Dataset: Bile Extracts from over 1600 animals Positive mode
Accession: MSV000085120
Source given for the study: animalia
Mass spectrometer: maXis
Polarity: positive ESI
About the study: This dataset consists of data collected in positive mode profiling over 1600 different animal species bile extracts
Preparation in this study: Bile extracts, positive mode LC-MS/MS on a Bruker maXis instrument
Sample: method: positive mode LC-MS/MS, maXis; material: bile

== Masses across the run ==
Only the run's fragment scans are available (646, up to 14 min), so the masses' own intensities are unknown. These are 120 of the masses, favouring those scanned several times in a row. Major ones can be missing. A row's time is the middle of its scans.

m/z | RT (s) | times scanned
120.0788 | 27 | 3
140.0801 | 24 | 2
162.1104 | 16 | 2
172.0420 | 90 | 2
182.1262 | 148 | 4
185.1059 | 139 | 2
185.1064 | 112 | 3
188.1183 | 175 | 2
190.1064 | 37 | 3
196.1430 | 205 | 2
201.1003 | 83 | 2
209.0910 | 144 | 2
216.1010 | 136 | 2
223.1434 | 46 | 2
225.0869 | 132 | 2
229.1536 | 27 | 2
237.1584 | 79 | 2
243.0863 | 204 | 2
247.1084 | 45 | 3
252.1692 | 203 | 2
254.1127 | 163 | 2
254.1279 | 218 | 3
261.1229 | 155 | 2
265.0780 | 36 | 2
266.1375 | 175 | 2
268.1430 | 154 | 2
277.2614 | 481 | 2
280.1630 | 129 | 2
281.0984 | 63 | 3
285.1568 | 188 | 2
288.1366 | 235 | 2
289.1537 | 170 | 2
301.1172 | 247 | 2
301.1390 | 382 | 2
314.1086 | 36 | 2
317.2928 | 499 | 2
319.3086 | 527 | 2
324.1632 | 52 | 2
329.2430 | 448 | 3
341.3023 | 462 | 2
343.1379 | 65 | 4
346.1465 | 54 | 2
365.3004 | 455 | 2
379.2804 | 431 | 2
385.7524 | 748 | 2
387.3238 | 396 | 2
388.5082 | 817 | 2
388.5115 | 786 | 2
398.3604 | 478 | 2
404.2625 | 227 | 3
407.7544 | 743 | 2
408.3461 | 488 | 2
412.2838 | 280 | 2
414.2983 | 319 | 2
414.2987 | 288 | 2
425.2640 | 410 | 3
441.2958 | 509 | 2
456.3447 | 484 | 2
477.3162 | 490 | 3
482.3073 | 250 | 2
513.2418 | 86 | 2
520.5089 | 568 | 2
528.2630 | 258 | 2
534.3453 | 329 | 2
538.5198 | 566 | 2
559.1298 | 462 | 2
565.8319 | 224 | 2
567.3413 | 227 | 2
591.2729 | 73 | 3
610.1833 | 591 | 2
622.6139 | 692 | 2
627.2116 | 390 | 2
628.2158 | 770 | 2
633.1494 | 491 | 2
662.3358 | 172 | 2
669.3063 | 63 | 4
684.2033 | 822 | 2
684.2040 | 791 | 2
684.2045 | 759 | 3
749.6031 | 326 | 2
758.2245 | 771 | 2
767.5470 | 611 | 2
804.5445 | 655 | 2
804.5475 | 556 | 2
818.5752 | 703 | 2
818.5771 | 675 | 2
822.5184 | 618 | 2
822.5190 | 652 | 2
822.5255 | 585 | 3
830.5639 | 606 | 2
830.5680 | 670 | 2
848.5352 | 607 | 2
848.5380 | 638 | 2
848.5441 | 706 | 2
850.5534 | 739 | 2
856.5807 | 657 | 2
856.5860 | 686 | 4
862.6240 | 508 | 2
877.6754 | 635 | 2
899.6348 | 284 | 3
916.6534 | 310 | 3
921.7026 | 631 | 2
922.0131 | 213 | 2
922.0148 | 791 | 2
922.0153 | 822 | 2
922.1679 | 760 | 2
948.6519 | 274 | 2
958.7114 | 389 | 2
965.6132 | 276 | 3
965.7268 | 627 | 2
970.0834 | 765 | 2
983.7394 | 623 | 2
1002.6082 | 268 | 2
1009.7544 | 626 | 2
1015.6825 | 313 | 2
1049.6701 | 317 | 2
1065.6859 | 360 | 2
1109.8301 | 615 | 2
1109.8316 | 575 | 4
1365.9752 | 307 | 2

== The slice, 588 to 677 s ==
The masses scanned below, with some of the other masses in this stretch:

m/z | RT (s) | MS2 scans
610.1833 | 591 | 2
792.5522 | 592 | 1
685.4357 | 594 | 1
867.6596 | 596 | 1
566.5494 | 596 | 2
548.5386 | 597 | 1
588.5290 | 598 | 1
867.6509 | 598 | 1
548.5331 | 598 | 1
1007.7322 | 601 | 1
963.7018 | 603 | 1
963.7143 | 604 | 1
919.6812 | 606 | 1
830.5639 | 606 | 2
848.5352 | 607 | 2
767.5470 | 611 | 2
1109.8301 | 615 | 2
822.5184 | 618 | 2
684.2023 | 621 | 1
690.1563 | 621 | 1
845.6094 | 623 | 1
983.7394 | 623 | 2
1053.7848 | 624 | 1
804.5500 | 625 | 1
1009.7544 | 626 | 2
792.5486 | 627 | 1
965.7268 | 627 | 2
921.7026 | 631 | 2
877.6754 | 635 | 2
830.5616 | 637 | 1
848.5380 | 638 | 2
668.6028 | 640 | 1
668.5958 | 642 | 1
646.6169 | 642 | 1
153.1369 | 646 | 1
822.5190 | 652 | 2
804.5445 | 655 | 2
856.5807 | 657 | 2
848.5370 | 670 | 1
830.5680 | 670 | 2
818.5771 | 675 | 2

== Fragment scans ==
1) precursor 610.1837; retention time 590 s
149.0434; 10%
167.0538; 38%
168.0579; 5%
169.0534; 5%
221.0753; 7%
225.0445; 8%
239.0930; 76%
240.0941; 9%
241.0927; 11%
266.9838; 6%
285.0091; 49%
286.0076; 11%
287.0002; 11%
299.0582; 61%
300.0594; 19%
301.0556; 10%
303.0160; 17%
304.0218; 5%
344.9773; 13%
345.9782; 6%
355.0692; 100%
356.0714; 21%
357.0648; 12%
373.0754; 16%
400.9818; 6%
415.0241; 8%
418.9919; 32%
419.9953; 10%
Reads as siloxane background ion. This scan alone may not settle the call. Confidence 0.92.

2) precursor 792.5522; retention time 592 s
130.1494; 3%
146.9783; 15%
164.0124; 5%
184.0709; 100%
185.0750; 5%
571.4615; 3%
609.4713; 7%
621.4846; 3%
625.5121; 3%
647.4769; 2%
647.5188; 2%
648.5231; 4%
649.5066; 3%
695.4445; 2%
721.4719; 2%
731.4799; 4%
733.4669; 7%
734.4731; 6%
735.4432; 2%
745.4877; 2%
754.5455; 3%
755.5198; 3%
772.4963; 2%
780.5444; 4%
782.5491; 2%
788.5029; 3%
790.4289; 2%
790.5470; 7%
Ion C45H79NO8P+, likely [M+H]+ of C45H78NO8P; structure open. Confidence 0.76. Class: Glycerophospholipids.
Peaks:
  184.0709 C5H15NO4P+
  734.4731 C41H69NO8P+ (loss of C4H10)

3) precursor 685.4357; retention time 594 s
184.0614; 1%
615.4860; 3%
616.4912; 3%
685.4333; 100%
Best ion formula, uncertain: C42H63NaO4P+. This ion alone may not settle the call.

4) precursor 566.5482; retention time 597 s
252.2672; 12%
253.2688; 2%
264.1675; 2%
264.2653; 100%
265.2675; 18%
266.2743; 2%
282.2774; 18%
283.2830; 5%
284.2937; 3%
Cer 18:1;O2/18:0, C36H71NO3, [M+H]+; ceramide by its class-specific fragments.
Peaks:
  252.2672 C17H34N+
  264.2653 C18H34N+
  282.2774 C18H36NO+

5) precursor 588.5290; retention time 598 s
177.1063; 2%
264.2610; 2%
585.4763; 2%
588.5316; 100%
Elutes with scan 4, and the two masses fit one molecule, C36H71NO3, as [M+H]+ there and [M+Na]+ here. That would make the ion C36H71NNaO3+.

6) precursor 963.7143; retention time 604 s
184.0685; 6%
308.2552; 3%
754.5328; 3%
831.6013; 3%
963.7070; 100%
Best ion formula, uncertain: C55H100N2O9P+. Confidence 0.52.
Peaks:
  308.2552 C19H34NO2+
  754.5328 C42H77NO8P+
  963.7070 C55H100N2O9P+ precursor

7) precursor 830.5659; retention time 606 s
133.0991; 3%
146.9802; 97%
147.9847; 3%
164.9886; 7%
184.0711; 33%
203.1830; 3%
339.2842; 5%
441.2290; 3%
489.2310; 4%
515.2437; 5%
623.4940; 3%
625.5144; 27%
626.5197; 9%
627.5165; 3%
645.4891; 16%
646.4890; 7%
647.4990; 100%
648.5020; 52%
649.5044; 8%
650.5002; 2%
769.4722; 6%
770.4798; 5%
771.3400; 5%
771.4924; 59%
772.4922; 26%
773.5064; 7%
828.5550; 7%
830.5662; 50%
[M+Na]+ of PC 38:5, C46H82NO8P. Confidence 0.93.
Peaks:
  146.9802 C2H5NaO4P+
  771.4924 C43H73NaO8P+ (loss of C3H9N)
  773.5064 C43H75NaO8P+ (loss of C3H7N)
  830.5662 C46H82NNaO8P+ precursor

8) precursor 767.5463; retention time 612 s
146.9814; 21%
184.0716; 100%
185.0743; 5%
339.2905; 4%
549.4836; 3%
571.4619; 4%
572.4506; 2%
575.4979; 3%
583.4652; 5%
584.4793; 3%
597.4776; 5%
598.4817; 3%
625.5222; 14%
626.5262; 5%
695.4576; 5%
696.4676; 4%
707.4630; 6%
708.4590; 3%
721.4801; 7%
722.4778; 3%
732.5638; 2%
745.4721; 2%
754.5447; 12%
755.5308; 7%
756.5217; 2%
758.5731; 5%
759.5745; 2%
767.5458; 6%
Tentatively the lipid SM 36:2;O2 (C41H81N2O6P, [M+K]+). Confidence 0.52.

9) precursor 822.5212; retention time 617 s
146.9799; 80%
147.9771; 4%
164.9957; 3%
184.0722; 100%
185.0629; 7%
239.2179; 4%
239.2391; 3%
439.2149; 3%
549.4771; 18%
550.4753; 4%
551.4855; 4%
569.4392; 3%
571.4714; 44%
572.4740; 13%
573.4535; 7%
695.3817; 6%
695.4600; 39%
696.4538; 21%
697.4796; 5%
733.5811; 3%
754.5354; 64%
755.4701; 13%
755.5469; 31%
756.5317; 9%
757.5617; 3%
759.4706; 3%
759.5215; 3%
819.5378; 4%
Ion C45H77NO10P+, likely [M+H]+ of C45H76NO10P; structure open. Confidence 0.84. Class: Glycerophospholipids. This scan alone may not settle the call.
Peaks:
  184.0722 C5H15NO4P+
  185.0629 C5H13O7+
  571.4714 C37H63O4+
  695.3817 C37H60O10P+
  695.4600 C39H68O8P+
  696.4538 C38H67NO8P+

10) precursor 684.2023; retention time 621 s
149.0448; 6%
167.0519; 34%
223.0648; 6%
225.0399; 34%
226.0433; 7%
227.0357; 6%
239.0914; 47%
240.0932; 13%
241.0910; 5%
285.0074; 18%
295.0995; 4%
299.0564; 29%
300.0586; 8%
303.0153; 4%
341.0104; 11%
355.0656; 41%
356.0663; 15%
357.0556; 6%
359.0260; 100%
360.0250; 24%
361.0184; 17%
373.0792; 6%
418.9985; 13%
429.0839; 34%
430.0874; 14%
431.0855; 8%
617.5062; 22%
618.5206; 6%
Reads as siloxane background ion. Confidence 0.95.

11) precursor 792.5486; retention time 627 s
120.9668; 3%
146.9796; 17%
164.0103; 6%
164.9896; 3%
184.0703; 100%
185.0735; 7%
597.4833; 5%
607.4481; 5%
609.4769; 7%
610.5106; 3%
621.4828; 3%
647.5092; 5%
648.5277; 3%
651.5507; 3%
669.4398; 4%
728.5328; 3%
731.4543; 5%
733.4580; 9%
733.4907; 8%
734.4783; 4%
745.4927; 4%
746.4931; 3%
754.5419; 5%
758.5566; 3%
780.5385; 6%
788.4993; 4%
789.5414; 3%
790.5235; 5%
Best ion formula, uncertain: C45H79NO8P+. Confidence 0.76. Class: Glycerophospholipids.
Peaks:
  164.0103 C4H7NO4P+
  647.5092 C40H72O4P+

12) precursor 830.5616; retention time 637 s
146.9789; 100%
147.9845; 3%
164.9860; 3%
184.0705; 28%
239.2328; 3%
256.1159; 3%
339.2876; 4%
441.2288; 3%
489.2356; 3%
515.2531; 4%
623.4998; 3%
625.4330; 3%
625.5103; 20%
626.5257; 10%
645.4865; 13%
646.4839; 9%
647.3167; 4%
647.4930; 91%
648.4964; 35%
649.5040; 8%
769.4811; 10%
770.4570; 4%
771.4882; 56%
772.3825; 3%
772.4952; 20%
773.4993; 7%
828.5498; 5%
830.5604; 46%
Composition C46H82NNaO8P+; not identified further. Confidence 0.94. Class: Glycerophospholipids.
Peaks:
  771.4882 C43H73NaO8P+ (loss of C3H9N)
  830.5604 C46H82NNaO8P+ precursor

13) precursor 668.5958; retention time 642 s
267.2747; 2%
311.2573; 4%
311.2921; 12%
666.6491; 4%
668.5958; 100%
Reads as inorganic or metal-containing ion. This scan alone may not settle the call. Confidence 0.78.

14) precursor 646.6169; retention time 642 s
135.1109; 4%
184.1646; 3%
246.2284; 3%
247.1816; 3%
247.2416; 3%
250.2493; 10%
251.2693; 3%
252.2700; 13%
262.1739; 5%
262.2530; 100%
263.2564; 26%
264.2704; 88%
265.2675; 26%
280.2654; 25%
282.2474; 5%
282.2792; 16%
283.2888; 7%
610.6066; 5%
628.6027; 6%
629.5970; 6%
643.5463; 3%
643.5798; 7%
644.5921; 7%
Best ion formula, uncertain: C42H80NO3+. This scan alone may not settle the call.

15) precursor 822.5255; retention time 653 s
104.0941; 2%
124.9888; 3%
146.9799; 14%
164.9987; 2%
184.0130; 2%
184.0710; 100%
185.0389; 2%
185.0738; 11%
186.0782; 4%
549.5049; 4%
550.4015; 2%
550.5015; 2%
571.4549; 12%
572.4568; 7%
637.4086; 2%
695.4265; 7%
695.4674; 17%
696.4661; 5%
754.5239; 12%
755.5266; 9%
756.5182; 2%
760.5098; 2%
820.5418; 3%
Ion C45H77NO10P+, likely [M+H]+ of C45H76NO10P; structure open. Confidence 0.90. Class: Glycerophospholipids.
Peaks:
  184.0710 C5H15NO4P+
  695.4265 C38H64O9P+

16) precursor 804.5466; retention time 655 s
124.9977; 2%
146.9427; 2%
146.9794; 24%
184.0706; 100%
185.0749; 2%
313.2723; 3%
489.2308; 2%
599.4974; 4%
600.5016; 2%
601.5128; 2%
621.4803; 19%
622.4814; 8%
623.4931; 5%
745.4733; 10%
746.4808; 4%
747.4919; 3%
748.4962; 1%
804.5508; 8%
Composition C44H80NNaO8P+; not identified further. Confidence 0.98. Class: Glycerophospholipids.
Peaks:
  745.4733 C41H71NaO8P+ (loss of C3H9N)
  804.5508 C44H80NNaO8P+ precursor

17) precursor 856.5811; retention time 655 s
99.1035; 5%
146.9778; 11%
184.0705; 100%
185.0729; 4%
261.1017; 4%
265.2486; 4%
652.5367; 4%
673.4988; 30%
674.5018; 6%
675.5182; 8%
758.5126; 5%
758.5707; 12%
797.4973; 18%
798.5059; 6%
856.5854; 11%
Ion C50H83NO8P+, likely [M+H]+ of C50H82NO8P; structure open. Confidence 0.98. Class: Glycerophospholipids.
Peaks:
  184.0705 C5H15NO4P+
  265.2486 C18H33O+
  758.5126 C44H73NO7P+ (loss of C6H10O)
  798.5059 C46H73NO8P+ (loss of C4H10)
  856.5854 C50H83NO8P+ precursor

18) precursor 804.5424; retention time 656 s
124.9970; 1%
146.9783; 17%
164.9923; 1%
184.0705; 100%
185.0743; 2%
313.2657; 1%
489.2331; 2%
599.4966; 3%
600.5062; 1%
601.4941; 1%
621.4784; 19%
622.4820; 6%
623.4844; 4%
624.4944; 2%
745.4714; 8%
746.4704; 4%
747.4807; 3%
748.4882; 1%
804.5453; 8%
Composition C44H80NNaO8P+; not identified further. Confidence 0.98. Class: Glycerophospholipids.
Peaks:
  745.4714 C41H71NaO8P+ (loss of C3H9N)
  746.4704 C40H70NNaO8P+ (loss of C4H10)
  804.5453 C44H80NNaO8P+ precursor

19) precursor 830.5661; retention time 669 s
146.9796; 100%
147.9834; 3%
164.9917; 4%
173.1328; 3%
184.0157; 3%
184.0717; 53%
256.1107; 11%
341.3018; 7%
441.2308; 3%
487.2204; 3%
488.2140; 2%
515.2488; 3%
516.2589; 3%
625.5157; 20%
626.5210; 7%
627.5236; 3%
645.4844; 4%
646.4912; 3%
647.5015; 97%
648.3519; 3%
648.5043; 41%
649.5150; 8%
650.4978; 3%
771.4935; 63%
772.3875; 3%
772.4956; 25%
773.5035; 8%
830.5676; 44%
Ion C46H82NNaO8P+, likely [M+Na]+ of C46H82NO8P; structure open. Confidence 0.74.
Peaks:
  146.9796 C2H5NaO4P+
  164.9917 C2H7NaO5P+
  256.1107 C19H14N+
  341.3018 C21H41O3+
  771.4935 C43H73NaO8P+ (loss of C3H9N)
  773.5035 C43H75NaO8P+ (loss of C3H7N)

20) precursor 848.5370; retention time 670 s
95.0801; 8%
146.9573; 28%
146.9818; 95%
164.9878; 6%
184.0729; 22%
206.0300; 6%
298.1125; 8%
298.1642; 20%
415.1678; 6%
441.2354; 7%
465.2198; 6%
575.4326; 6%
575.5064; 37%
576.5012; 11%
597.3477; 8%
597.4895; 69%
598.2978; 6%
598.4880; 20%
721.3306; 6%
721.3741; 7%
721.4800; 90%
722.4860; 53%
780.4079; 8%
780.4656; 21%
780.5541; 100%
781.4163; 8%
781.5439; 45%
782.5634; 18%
Best ion formula, uncertain: C45H80NNaO10P+. This ion alone may not settle the call. Confidence 0.61.
Peaks:
  298.1642 C15H24NO5+

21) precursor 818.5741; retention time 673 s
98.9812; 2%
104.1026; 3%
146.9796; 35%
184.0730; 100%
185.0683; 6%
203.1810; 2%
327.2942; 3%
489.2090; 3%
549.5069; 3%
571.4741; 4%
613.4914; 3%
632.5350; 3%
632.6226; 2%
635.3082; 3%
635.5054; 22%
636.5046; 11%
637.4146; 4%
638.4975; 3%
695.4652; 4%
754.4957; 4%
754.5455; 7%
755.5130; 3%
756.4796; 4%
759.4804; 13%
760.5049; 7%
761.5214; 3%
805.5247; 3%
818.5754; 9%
Best ion formula, uncertain: C45H82NNaO8P+. Confidence 0.79. Class: Glycerophospholipids.
Peaks:
  146.9796 C2H5NaO4P+
  571.4741 C32H69NaO4P+
  754.5455 C44H78NNaO5P+ (loss of CH2O2 + H2O)

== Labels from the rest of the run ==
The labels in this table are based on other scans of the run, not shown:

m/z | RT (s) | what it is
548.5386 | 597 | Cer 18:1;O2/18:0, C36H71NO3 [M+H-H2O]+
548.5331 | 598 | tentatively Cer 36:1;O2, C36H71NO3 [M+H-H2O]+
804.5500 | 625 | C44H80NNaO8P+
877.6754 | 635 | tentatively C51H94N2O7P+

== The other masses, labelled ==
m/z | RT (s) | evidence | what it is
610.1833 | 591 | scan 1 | probably a siloxane background ion
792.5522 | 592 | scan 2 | probably C45H78NO8P [M+H]+
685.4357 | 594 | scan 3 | tentatively C42H63NaO4P+
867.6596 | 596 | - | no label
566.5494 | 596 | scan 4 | Cer 18:1;O2/18:0, C36H71NO3 [M+H]+
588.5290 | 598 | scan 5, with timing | probably [M+Na]+ of the molecule that gives 566.5494 (Cer 18:1;O2/18:0)
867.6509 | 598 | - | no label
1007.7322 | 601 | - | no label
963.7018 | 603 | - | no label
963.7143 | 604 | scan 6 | tentatively C55H100N2O9P+
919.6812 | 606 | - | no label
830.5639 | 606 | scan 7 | PC 38:5, C46H82NO8P [M+Na]+
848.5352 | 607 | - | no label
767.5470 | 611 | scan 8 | tentatively SM 36:2;O2, C41H81N2O6P [M+K]+
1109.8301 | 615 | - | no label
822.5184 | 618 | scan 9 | probably C45H76NO10P [M+H]+
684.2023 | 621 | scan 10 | probably a siloxane background ion
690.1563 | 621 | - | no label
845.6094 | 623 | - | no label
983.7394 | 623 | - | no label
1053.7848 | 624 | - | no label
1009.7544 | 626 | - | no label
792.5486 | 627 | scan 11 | tentatively C45H79NO8P+
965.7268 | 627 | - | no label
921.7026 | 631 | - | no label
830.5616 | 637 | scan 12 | C46H82NNaO8P+
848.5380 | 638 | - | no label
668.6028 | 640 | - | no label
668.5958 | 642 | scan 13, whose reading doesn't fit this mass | no label
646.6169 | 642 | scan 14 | tentatively C42H80NO3+
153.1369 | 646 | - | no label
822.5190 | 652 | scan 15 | probably C45H76NO10P [M+H]+
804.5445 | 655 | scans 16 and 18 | C44H80NNaO8P+
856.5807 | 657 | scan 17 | probably C50H82NO8P [M+H]+
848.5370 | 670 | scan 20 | tentatively C45H80NNaO10P+
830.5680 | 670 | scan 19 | probably C46H82NO8P [M+Na]+
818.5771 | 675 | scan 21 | tentatively C45H82NNaO8P+

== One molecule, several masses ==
- At 596 s, 2 masses probably come from one molecule, Cer 18:1;O2/18:0 (C36H71NO3): 566.5494 [M+H]+ and 588.5290 [M+Na]+.